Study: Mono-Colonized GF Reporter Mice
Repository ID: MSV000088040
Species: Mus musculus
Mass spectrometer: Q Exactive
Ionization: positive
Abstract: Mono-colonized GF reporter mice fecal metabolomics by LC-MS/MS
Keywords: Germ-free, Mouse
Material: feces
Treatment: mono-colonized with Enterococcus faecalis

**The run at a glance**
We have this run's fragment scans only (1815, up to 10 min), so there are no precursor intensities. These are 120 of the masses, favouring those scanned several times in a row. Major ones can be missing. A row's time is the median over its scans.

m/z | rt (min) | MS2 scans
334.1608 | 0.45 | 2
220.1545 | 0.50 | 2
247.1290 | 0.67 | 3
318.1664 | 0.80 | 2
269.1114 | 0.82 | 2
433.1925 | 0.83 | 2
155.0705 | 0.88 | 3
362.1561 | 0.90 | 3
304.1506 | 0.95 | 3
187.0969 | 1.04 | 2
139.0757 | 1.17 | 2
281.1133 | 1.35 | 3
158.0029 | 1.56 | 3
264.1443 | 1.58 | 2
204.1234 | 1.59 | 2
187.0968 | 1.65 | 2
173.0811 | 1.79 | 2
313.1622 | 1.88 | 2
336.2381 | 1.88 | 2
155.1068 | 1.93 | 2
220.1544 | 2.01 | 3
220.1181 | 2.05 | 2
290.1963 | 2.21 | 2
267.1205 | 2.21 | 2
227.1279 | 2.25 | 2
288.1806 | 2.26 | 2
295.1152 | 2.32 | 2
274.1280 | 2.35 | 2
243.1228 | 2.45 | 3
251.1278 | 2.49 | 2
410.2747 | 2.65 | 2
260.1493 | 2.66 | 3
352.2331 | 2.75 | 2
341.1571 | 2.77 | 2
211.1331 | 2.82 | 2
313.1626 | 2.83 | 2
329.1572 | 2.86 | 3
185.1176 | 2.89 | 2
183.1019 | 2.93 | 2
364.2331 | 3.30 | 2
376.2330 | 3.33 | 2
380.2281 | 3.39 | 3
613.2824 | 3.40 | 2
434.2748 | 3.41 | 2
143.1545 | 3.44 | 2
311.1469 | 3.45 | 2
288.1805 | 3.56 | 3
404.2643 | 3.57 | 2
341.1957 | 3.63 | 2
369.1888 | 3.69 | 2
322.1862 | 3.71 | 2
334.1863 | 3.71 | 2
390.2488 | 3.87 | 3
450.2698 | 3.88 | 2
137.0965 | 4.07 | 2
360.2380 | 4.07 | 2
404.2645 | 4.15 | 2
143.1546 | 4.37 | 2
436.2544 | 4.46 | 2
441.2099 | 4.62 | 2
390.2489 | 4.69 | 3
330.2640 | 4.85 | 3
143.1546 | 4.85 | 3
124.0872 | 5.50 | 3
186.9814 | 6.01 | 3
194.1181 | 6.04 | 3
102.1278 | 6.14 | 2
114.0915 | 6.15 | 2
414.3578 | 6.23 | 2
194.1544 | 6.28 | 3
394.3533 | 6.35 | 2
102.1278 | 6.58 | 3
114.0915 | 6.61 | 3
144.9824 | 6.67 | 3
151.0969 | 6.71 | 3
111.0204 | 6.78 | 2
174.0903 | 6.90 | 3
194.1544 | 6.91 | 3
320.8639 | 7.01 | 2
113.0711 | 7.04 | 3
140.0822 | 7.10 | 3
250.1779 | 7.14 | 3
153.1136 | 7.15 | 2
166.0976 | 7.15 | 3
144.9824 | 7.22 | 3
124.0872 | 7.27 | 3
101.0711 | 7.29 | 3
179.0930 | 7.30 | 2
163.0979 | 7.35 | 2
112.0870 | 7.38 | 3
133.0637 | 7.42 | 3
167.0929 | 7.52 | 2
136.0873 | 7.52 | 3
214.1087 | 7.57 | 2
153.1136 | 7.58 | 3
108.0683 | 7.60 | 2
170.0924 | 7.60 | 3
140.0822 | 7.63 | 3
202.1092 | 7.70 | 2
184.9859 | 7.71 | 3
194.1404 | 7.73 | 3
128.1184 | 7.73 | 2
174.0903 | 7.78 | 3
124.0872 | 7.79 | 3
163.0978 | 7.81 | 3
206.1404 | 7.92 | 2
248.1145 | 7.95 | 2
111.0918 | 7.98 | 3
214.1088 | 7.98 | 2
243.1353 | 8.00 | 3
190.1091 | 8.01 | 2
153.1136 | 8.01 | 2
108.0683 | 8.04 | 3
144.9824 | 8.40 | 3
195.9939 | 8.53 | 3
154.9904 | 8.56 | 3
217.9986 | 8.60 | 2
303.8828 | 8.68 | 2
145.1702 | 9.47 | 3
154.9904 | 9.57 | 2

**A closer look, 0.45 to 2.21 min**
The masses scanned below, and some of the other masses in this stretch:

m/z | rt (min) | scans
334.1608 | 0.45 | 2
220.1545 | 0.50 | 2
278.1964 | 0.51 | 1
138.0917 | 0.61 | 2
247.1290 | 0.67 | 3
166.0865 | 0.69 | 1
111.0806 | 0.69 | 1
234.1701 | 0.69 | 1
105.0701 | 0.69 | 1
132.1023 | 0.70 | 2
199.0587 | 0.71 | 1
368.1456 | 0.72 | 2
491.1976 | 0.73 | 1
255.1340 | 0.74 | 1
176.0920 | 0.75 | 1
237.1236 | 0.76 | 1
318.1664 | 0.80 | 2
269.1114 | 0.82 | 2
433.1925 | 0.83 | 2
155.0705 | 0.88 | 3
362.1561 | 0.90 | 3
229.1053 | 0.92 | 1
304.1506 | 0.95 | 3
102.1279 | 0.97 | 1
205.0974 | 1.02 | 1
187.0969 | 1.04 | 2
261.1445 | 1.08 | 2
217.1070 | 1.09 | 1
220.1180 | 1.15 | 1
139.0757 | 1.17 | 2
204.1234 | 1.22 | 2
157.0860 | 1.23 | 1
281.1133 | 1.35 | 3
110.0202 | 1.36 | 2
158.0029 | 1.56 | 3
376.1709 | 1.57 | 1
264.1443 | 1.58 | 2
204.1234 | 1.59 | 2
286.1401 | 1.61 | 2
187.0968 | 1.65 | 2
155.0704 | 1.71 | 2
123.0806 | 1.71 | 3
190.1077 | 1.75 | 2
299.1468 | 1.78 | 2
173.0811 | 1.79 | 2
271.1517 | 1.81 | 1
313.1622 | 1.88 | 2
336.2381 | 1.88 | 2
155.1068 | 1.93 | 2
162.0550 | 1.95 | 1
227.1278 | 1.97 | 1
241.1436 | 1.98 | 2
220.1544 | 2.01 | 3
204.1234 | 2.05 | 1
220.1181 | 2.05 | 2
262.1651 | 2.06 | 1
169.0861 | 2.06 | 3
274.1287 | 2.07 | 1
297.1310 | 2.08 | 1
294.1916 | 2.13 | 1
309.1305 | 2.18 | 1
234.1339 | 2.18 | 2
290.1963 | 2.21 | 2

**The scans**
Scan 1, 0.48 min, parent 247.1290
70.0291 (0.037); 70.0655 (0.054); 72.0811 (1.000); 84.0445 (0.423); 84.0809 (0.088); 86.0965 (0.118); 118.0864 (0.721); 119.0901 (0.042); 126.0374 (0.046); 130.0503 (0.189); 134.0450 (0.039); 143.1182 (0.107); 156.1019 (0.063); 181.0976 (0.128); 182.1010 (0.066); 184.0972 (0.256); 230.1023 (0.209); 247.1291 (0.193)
[M+H]+ of C10H18N2O5; best candidate, uncertain: gamma-glutamylvaline, CC(C)C(NC(=O)CCC(N)C(=O)O)C(=O)O. Confidence 0.68. Class: Carboxylic acids and derivatives.
Candidates for C10H18N2O5 [M+H]+, with the chance of each:
68% gamma-glutamylvaline, CC(C)C(NC(=O)CCC(N)C(=O)O)C(=O)O
4% 2-amino-5-[[(1S)-1-carboxybutyl]amino]-5-oxopentanoic acid, CCCC(NC(=O)CCC(N)C(=O)O)C(=O)O
28% something else
Fragment ions:
70.0655 C4H8N+
72.0811 C4H10N+
84.0445 C4H6NO+
84.0809 C5H10N+
86.0965 C5H12N+
118.0864 C5H12NO2+
130.0503 C5H8NO3+
143.1182 C7H15N2O+
156.1019 C8H14NO2+ (C2H5NO3 lost)
181.0976 C9H13N2O2+
184.0972 C9H14NO3+ (CH5NO2 lost)
230.1023 C10H16NO5+ (NH3 lost)
247.1291 C10H19N2O5+ (precursor)

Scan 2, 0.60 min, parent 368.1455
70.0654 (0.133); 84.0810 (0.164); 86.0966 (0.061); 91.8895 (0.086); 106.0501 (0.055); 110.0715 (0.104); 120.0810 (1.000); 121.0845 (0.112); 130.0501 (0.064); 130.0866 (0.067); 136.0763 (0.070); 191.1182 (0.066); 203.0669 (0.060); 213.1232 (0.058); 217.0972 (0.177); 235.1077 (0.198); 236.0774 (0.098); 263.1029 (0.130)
Likely Phe-Asp-Ser, NC(Cc1ccccc1)C(=O)NC(CC(=O)O)C(=O)NC(CO)C(=O)O or a close isomer (C16H21N3O7, [M+H]+). Confidence 0.73. Class: Polypeptides.
Fragment ions:
70.0654 C4H8N+
84.0810 C5H10N+
86.0966 C5H12N+
106.0501 C3H8NO3+
110.0715 C5H8N3+
120.0810 C8H10N+
130.0501 C5H8NO3+
130.0866 C6H12NO2+
136.0763 C8H10NO+
191.1182 C11H15N2O+
203.0669 C7H11N2O5+
213.1232 C10H17N2O3+
217.0972 C12H13N2O2+
235.1077 C12H15N2O3+
236.0774 C8H14NO7+
263.1029 C13H15N2O4+

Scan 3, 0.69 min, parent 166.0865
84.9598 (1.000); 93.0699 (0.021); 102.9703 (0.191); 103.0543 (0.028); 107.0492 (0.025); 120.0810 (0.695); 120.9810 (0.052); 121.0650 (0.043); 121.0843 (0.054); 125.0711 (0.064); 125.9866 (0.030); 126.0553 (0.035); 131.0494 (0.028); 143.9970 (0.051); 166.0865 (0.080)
The ion is C9H12NO2+. Much of the strong signal is not assigned to this ion.

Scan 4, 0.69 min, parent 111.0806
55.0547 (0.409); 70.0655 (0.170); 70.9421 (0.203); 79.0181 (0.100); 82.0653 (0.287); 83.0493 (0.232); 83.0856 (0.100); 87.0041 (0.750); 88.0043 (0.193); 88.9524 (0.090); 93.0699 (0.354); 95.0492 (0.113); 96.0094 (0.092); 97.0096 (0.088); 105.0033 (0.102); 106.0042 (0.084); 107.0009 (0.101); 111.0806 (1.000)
Neutral losses: H2O to 93.0699, CO to 83.0856, C2H4 to 83.0493. Fragments with one fitting formula: 93.0699 C7H9+, 83.0856 C6H11+, 83.0493 C5H7O+, 82.0653 C5H8N+, 70.0655 C4H8N+, 55.0547 C4H7+.

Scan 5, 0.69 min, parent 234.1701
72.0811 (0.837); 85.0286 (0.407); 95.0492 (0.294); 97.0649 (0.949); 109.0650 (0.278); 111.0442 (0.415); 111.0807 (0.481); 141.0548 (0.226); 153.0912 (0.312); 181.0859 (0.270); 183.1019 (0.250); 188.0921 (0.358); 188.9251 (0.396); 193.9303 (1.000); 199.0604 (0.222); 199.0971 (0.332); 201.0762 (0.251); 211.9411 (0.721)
Best ion formula, uncertain: C11H24NO4+. Confidence 0.88.
Fragment ions:
85.0286 C4H5O2+
95.0492 C6H7O+
97.0649 C6H9O+
109.0650 C7H9O+
111.0442 C6H7O2+
111.0807 C7H11O+
153.0912 C9H13O2+

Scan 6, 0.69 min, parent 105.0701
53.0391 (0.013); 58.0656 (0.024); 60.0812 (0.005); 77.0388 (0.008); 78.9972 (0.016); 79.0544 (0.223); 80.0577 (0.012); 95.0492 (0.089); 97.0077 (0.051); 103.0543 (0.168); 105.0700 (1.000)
The ion is C8H9+. Possibly formed in the source.

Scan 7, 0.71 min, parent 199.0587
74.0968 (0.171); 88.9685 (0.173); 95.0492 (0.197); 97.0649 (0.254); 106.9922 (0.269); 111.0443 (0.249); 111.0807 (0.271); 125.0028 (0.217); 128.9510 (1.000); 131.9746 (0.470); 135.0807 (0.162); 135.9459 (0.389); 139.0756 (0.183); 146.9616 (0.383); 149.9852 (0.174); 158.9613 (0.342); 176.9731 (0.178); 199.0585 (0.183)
Fragments with one fitting formula: 111.0807 C7H11O+, 111.0443 C6H7O2+.

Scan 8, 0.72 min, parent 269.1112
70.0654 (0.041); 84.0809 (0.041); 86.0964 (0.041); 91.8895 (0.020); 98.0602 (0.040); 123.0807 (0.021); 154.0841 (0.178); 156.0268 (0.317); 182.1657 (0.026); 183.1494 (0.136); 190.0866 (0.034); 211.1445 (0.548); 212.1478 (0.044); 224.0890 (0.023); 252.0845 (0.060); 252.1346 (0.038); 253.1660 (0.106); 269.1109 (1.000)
Likely formula C10H18N2O5 ([M+Na]+, ion C10H18N2NaO5+).

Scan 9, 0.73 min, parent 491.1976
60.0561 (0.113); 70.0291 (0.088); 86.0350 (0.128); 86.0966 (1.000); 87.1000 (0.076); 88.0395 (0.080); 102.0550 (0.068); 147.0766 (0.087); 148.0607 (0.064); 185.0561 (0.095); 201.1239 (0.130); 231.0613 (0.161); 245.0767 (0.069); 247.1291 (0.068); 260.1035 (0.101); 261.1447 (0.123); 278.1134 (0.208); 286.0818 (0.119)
Likely formula C19H30N4O11 ([M+H]+, ion C19H31N4O11+). Confidence 0.72.
Candidates for C19H30N4O11 [M+H]+, with the chance of each:
14% CC(C)CC(NC(=O)C(CC(=O)O)NC(=O)C(N)CC(=O)O)C(=O)NC(CCC(=O)O)C(=O)O (in silico)
86% something else
Fragment ions:
70.0291 C3H4NO+
86.0966 C5H12N+
88.0395 C3H6NO2+
102.0550 C4H8NO2+
147.0766 C5H11N2O3+
148.0607 C5H10NO4+
185.0561 C7H9N2O4+
201.1239 C9H17N2O3+
231.0613 C8H11N2O6+
245.0767 C9H13N2O6+
247.1291 C10H19N2O5+
260.1035 C13H14N3O3+
261.1447 C11H21N2O5+
278.1134 C13H16N3O4+

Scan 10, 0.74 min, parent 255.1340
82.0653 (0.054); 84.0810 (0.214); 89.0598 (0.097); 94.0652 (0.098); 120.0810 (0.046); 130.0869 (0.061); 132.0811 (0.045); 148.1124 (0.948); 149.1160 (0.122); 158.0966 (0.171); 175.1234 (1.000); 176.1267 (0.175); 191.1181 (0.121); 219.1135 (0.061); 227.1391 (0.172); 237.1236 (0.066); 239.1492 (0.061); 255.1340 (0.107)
[M+H]+ of C12H18N2O4; best candidate, uncertain: pyrraline, NC(CCCCn1c(C=O)ccc1CO)C(=O)O. Confidence 0.68. Class: Carboxylic acids and derivatives.
Candidates for C12H18N2O4 [M+H]+, with the chance of each:
68% pyrraline, NC(CCCCn1c(C=O)ccc1CO)C(=O)O
4% NC(CCCCc1cc(CO)[nH]c1C=O)C(=O)O
28% something else
Fragment ions:
82.0653 C5H8N+
84.0810 C5H10N+
89.0598 C4H9O2+
94.0652 C6H8N+
120.0810 C8H10N+
130.0869 C6H12NO2+
132.0811 C9H10N+
148.1124 C10H14N+
158.0966 C11H12N+
175.1234 C11H15N2+ (CH4O4 lost)
191.1181 C11H15N2O+ (CH2O2 + H2O lost)
219.1135 C12H15N2O2+ (2 H2O lost)
227.1391 C11H19N2O3+ (CO lost)
237.1236 C12H17N2O3+ (H2O lost)
255.1340 C12H19N2O4+ (precursor)

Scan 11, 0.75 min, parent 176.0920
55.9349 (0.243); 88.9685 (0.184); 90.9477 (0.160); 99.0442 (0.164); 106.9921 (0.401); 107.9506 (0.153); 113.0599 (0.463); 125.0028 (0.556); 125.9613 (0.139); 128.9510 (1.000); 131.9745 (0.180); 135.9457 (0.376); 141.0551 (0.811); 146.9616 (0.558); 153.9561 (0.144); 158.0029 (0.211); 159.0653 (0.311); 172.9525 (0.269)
Likely formula C7H10O4 ([M+NH4]+, ion C7H14NO4+). Much of the strong signal is not assigned to this ion.

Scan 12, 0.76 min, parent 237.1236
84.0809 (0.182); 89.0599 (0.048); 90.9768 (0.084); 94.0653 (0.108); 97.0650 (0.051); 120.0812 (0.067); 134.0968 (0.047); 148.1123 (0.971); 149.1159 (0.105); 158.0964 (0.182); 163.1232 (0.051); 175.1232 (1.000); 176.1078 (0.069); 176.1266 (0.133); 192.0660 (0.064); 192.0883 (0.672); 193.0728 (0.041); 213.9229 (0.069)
Elutes with scan 10, and together they fit one molecule, C12H18N2O4, as [M+H]+ there and [M+H-H2O]+ here. That would make the ion C12H17N2O3+.
Candidates for C12H18N2O4 [M+H-H2O]+, with the chance of each:
23% pyrraline, NC(CCCCn1c(C=O)ccc1CO)C(=O)O
77% something else
Fragment ions:
84.0809 C5H10N+
94.0653 C6H8N+
97.0650 C6H9O+
120.0812 C8H10N+
134.0968 C9H12N+
148.1123 C10H14N+ (C2H3NO3 lost)
158.0964 C11H12N+ (CH5NO3 lost)
163.1232 C10H15N2+ (C2H2O3 lost)
175.1232 C11H15N2+ (CH2O3 lost)
176.1078 C11H14NO+ (CH3NO2 lost)
192.0660 C10H10NO3+ (C2H7N lost)

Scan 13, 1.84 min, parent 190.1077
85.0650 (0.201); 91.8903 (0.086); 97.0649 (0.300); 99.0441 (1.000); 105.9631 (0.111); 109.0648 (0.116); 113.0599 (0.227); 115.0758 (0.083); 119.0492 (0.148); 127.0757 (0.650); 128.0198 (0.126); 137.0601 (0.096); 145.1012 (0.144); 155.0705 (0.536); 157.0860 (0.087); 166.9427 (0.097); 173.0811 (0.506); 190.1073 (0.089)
The ion is C8H16NO4+. Confidence 1.00.
Fragment ions:
85.0650 C5H9O+
97.0649 C6H9O+ (C2H7NO3 lost)
99.0441 C5H7O2+ (C3H9NO2 lost)
109.0648 C7H9O+
113.0599 C6H9O2+ (C2H7NO2 lost)
115.0758 C6H11O2+ (C2H5NO2 lost)
119.0492 C8H7O+
127.0757 C7H11O2+ (CH5NO2 lost)
137.0601 C8H9O2+ (2 H2O + NH3 lost)
155.0705 C8H11O3+ (H2O + NH3 lost)
173.0811 C8H13O4+ (NH3 lost)
190.1073 C8H16NO4+ (precursor)

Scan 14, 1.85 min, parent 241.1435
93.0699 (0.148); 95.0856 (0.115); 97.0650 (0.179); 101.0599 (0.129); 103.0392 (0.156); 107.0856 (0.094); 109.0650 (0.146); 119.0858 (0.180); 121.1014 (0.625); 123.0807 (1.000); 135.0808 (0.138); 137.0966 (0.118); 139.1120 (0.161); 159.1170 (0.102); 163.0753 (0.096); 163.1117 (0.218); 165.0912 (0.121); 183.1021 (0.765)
Likely formula C13H20O4 ([M+H]+, ion C13H21O4+). Confidence 0.92.
Fragment ions:
93.0699 C7H9+
95.0856 C7H11+
97.0650 C6H9O+
101.0599 C5H9O2+
103.0392 C4H7O3+
107.0856 C8H11+
109.0650 C7H9O+
119.0858 C9H11+
135.0808 C9H11O+
137.0966 C9H13O+
139.1120 C9H15O+
159.1170 C12H15+
163.0753 C10H11O2+
163.1117 C11H15O+ (C2H6O3 lost)
165.0912 C10H13O2+ (C3H8O2 lost)
183.1021 C10H15O3+ (C3H6O lost)

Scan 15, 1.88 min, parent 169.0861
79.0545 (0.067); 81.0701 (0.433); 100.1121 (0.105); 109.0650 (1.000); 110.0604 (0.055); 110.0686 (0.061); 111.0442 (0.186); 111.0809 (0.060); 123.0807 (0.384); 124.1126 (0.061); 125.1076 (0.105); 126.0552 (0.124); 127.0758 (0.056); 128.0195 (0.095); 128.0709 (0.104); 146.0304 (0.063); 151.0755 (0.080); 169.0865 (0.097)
Likely formula C9H12O3 ([M+H]+, ion C9H13O3+). Confidence 0.92.
Candidates for C9H12O3 [M+H]+, with the chance of each:
10% 3,5-dimethyl-5-(2-oxopropyl)furan-2-one, CC(=O)CC1(C)C=C(C)C(=O)O1
9% 3-methyl-2-(3-oxobutyl)-2H-furan-5-one, CC(=O)CCC1OC(=O)C=C1C
6% CC(=O)CCC1=C(C)COC1=O (in silico)
75% something else
Fragment ions:
79.0545 C6H7+ (C3H6O3 lost)
81.0701 C6H9+ (C3H4O3 lost)
109.0650 C7H9O+ (C2H4O2 lost)
111.0442 C6H7O2+ (C3H6O lost)
111.0809 C7H11O+ (C2H2O2 lost)
127.0758 C7H11O2+ (C2H2O lost)
151.0755 C9H11O2+ (H2O lost)
169.0865 C9H13O3+ (precursor)

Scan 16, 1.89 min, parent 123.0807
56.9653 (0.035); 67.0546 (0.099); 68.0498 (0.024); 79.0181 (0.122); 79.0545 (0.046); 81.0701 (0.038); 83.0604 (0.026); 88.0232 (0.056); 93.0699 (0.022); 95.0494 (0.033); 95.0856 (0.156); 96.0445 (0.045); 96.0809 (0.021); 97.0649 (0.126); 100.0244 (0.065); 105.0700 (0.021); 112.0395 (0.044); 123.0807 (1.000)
The ion is C8H11O+. Confidence 1.00.
Fragment ions:
67.0546 C5H7+ (C3H4O lost)
79.0181 C5H3O+ (C3H8 lost)
79.0545 C6H7+ (C2H4O lost)
81.0701 C6H9+ (C2H2O lost)
93.0699 C7H9+ (CH2O lost)
95.0494 C6H7O+ (C2H4 lost)
95.0856 C7H11+ (CO lost)
97.0649 C6H9O+ (C2H2 lost)
105.0700 C8H9+ (H2O lost)

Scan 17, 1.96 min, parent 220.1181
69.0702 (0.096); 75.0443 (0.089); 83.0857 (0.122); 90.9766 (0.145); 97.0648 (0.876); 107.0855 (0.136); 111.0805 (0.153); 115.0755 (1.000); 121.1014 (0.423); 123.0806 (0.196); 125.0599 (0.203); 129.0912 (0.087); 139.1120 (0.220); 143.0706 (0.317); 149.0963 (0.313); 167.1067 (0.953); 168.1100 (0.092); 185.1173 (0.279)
Likely formula C9H14O5 ([M+NH4]+, ion C9H18NO5+). Confidence 0.96.
Fragment ions:
69.0702 C5H9+
75.0443 C3H7O2+
83.0857 C6H11+
97.0648 C6H9O+
107.0855 C8H11+
111.0805 C7H11O+
115.0755 C6H11O2+
125.0599 C7H9O2+
129.0912 C7H13O2+ (C2H5NO3 lost)
143.0706 C7H11O3+ (C2H7NO2 lost)

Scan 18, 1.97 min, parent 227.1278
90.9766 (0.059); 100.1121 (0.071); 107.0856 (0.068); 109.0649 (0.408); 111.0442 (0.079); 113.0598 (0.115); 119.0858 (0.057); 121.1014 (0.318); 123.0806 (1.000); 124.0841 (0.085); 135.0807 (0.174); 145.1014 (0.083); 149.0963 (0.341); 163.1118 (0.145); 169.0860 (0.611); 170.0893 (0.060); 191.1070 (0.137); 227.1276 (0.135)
Likely formula C12H18O4 ([M+H]+, ion C12H19O4+). Confidence 0.85.
Fragment ions:
107.0856 C8H11+
109.0649 C7H9O+
111.0442 C6H7O2+
113.0598 C6H9O2+
119.0858 C9H11+
135.0807 C9H11O+ (C3H8O3 lost)
145.1014 C11H13+
149.0963 C10H13O+ (C2H6O3 lost)
163.1118 C11H15O+ (CH2O2 + H2O lost)
169.0860 C9H13O3+ (C3H6O lost)
191.1070 C12H15O2+ (2 H2O lost)
227.1276 C12H19O4+ (precursor)

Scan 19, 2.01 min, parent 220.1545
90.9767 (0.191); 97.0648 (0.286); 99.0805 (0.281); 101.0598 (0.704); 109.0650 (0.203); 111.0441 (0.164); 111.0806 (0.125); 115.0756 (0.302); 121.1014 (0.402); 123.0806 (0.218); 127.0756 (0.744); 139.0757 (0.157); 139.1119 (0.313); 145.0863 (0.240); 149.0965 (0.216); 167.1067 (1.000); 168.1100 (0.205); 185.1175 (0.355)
Likely formula C10H18O4 ([M+NH4]+, ion C10H22NO4+). Confidence 0.98.
Fragment ions:
97.0648 C6H9O+
99.0805 C6H11O+
101.0598 C5H9O2+
109.0650 C7H9O+
111.0441 C6H7O2+
111.0806 C7H11O+
115.0756 C6H11O2+
127.0756 C7H11O2+
139.0757 C8H11O2+
139.1119 C9H15O+
145.0863 C7H13O3+ (C3H9NO lost)
149.0965 C10H13O+
167.1067 C10H15O2+ (2 H2O + NH3 lost)
185.1175 C10H17O3+ (H2O + NH3 lost)

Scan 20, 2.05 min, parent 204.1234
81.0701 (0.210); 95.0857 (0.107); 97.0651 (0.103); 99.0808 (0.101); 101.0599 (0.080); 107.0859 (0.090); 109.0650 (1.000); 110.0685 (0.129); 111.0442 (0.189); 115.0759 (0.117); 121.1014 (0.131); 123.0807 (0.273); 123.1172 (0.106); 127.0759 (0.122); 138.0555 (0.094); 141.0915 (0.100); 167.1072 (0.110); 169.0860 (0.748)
Likely formula C9H14O4 ([M+NH4]+, ion C9H18NO4+). Confidence 0.98.
Fragment ions:
81.0701 C6H9+
95.0857 C7H11+
97.0651 C6H9O+
99.0808 C6H11O+
101.0599 C5H9O2+
107.0859 C8H11+
109.0650 C7H9O+
111.0442 C6H7O2+
115.0759 C6H11O2+ (C3H7NO2 lost)
127.0759 C7H11O2+ (C2H7NO2 lost)
141.0915 C8H13O2+ (CH5NO2 lost)
169.0860 C9H13O3+ (H2O + NH3 lost)

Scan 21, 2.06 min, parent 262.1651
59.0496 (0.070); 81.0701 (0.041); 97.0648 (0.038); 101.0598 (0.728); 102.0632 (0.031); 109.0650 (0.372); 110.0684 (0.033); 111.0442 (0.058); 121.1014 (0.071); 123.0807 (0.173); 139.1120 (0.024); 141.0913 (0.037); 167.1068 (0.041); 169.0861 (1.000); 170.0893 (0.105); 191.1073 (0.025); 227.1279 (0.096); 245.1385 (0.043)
Likely formula C12H20O5 ([M+NH4]+, ion C12H24NO5+). Confidence 0.98.
Fragment ions:
59.0496 C3H7O+
81.0701 C6H9+
101.0598 C5H9O2+
109.0650 C7H9O+
111.0442 C6H7O2+
167.1068 C10H15O2+
169.0861 C9H13O3+
227.1279 C12H19O4+ (H2O + NH3 lost)
245.1385 C12H21O5+ (NH3 lost)

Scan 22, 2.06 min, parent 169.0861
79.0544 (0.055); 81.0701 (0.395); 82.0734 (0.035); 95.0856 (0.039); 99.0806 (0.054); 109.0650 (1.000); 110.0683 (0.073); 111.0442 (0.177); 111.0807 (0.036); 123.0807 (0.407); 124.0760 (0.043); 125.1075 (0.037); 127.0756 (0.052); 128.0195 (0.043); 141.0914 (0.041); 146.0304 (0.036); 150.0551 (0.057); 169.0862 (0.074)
The ion is C9H13O3+. Confidence 1.00.
Fragment ions:
79.0544 C6H7+ (C3H6O3 lost)
81.0701 C6H9+ (C3H4O3 lost)
99.0806 C6H11O+ (C3H2O2 lost)
109.0650 C7H9O+ (C2H4O2 lost)
111.0442 C6H7O2+ (C3H6O lost)
127.0756 C7H11O2+ (C2H2O lost)
141.0914 C8H13O2+ (CO lost)
169.0862 C9H13O3+ (precursor)

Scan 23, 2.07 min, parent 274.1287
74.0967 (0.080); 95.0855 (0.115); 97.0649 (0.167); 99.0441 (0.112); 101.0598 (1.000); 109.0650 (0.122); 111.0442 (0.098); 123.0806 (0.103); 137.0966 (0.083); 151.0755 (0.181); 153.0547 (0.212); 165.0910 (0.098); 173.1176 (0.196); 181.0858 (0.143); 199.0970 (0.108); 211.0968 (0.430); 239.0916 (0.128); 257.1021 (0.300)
The ion is C12H20NO6+. Confidence 0.99.
Fragment ions:
95.0855 C7H11+
97.0649 C6H9O+
99.0441 C5H7O2+
101.0598 C5H9O2+
109.0650 C7H9O+
111.0442 C6H7O2+
137.0966 C9H13O+
151.0755 C9H11O2+
153.0547 C8H9O3+
165.0910 C10H13O2+
173.1176 C9H17O3+
181.0858 C10H13O3+ (C2H7NO3 lost)
199.0970 C10H15O4+ (C2H5NO2 lost)
211.0968 C11H15O4+ (CH5NO2 lost)
239.0916 C12H15O5+ (H2O + NH3 lost)
257.1021 C12H17O6+ (NH3 lost)

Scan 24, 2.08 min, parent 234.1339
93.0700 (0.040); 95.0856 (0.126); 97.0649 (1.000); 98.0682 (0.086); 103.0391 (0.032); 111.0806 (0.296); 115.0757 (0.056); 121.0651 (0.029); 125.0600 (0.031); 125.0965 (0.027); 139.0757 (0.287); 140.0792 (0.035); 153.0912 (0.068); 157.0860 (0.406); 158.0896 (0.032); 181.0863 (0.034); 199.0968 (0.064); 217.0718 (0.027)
Likely formula C10H16O5 ([M+NH4]+, ion C10H20NO5+). Confidence 0.95. Class: Lactones.
Fragment ions:
95.0856 C7H11+
97.0649 C6H9O+
111.0806 C7H11O+
115.0757 C6H11O2+
139.0757 C8H11O2+
153.0912 C9H13O2+
157.0860 C8H13O3+ (C2H7NO2 lost)
199.0968 C10H15O4+ (H2O + NH3 lost)

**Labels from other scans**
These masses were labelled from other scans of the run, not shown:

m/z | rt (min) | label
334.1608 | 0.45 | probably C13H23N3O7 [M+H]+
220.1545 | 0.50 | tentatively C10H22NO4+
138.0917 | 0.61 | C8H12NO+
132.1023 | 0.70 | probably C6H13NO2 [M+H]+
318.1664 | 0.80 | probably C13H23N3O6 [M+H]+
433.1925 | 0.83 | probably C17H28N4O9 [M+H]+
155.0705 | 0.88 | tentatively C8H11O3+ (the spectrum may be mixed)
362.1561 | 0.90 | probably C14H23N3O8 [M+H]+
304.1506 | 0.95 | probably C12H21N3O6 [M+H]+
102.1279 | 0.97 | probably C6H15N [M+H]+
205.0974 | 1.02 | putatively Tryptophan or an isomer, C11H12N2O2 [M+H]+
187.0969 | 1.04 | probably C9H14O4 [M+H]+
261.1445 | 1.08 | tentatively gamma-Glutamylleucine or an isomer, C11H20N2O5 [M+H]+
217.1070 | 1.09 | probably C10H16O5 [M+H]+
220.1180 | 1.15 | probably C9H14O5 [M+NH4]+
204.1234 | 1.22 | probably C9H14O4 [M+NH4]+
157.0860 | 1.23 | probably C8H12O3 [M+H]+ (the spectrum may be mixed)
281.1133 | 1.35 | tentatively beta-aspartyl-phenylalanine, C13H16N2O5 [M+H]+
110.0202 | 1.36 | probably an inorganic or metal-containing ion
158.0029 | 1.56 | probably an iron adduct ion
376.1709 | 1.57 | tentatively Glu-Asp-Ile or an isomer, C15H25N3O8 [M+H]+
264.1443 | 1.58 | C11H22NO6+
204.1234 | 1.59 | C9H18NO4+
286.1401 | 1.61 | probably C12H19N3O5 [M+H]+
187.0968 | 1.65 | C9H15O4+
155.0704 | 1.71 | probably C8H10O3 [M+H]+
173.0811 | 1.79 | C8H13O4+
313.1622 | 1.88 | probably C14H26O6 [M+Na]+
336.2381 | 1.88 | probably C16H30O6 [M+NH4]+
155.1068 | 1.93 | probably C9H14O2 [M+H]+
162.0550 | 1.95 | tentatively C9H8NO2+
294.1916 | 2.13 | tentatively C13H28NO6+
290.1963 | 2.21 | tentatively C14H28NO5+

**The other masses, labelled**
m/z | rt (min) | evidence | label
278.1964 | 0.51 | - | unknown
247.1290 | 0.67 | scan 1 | tentatively gamma-glutamylvaline, C10H18N2O5 [M+H]+
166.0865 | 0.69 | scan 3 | probably C9H12NO2+ (the spectrum may be mixed)
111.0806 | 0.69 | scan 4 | unknown
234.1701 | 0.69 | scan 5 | tentatively C11H24NO4+
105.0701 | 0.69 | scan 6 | probably C8H9+
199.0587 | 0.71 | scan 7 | unknown
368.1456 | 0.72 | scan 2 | likely Phe-Asp-Ser or an isomer, C16H21N3O7 [M+H]+
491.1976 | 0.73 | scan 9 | probably C19H30N4O11 [M+H]+
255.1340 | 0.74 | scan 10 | tentatively pyrraline, C12H18N2O4 [M+H]+
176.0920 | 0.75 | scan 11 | probably C7H10O4 [M+NH4]+ (the spectrum may be mixed)
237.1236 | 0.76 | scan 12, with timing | probably [M+H-H2O]+ of the molecule that gives 255.1340 (tentatively pyrraline)
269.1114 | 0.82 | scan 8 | probably C10H18N2O5 [M+Na]+
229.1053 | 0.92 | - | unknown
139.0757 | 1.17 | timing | probably [M+H-H2O]+ of the molecule that gives 157.0860 (C8H12O3)
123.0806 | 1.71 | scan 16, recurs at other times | C8H11O+ (perhaps background, or a peak's tail)
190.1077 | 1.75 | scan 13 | C8H16NO4+
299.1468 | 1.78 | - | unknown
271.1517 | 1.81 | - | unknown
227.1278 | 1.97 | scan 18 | probably C12H18O4 [M+H]+
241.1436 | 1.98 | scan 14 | probably C13H20O4 [M+H]+
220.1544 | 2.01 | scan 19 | probably C10H18O4 [M+NH4]+
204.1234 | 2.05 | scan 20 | probably C9H14O4 [M+NH4]+, in a PEG-type series, so probably a contaminant
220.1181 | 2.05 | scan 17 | probably C9H14O5 [M+NH4]+
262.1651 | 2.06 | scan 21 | probably C12H20O5 [M+NH4]+
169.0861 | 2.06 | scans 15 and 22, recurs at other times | probably C9H12O3 [M+H]+ (perhaps background, or a peak's tail)
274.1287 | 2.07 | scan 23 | C12H20NO6+
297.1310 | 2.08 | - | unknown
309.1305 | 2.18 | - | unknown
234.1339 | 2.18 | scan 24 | probably C10H16O5 [M+NH4]+

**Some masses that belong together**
- At 0.74 min, 2 masses probably come from one molecule, tentatively pyrraline (C12H18N2O4): 255.1340 [M+H]+ and 237.1236 [M+H-H2O]+.
- At 1.23 min, 2 masses probably come from one molecule, C8H12O3: 157.0860 [M+H]+ and 139.0757 [M+H-H2O]+.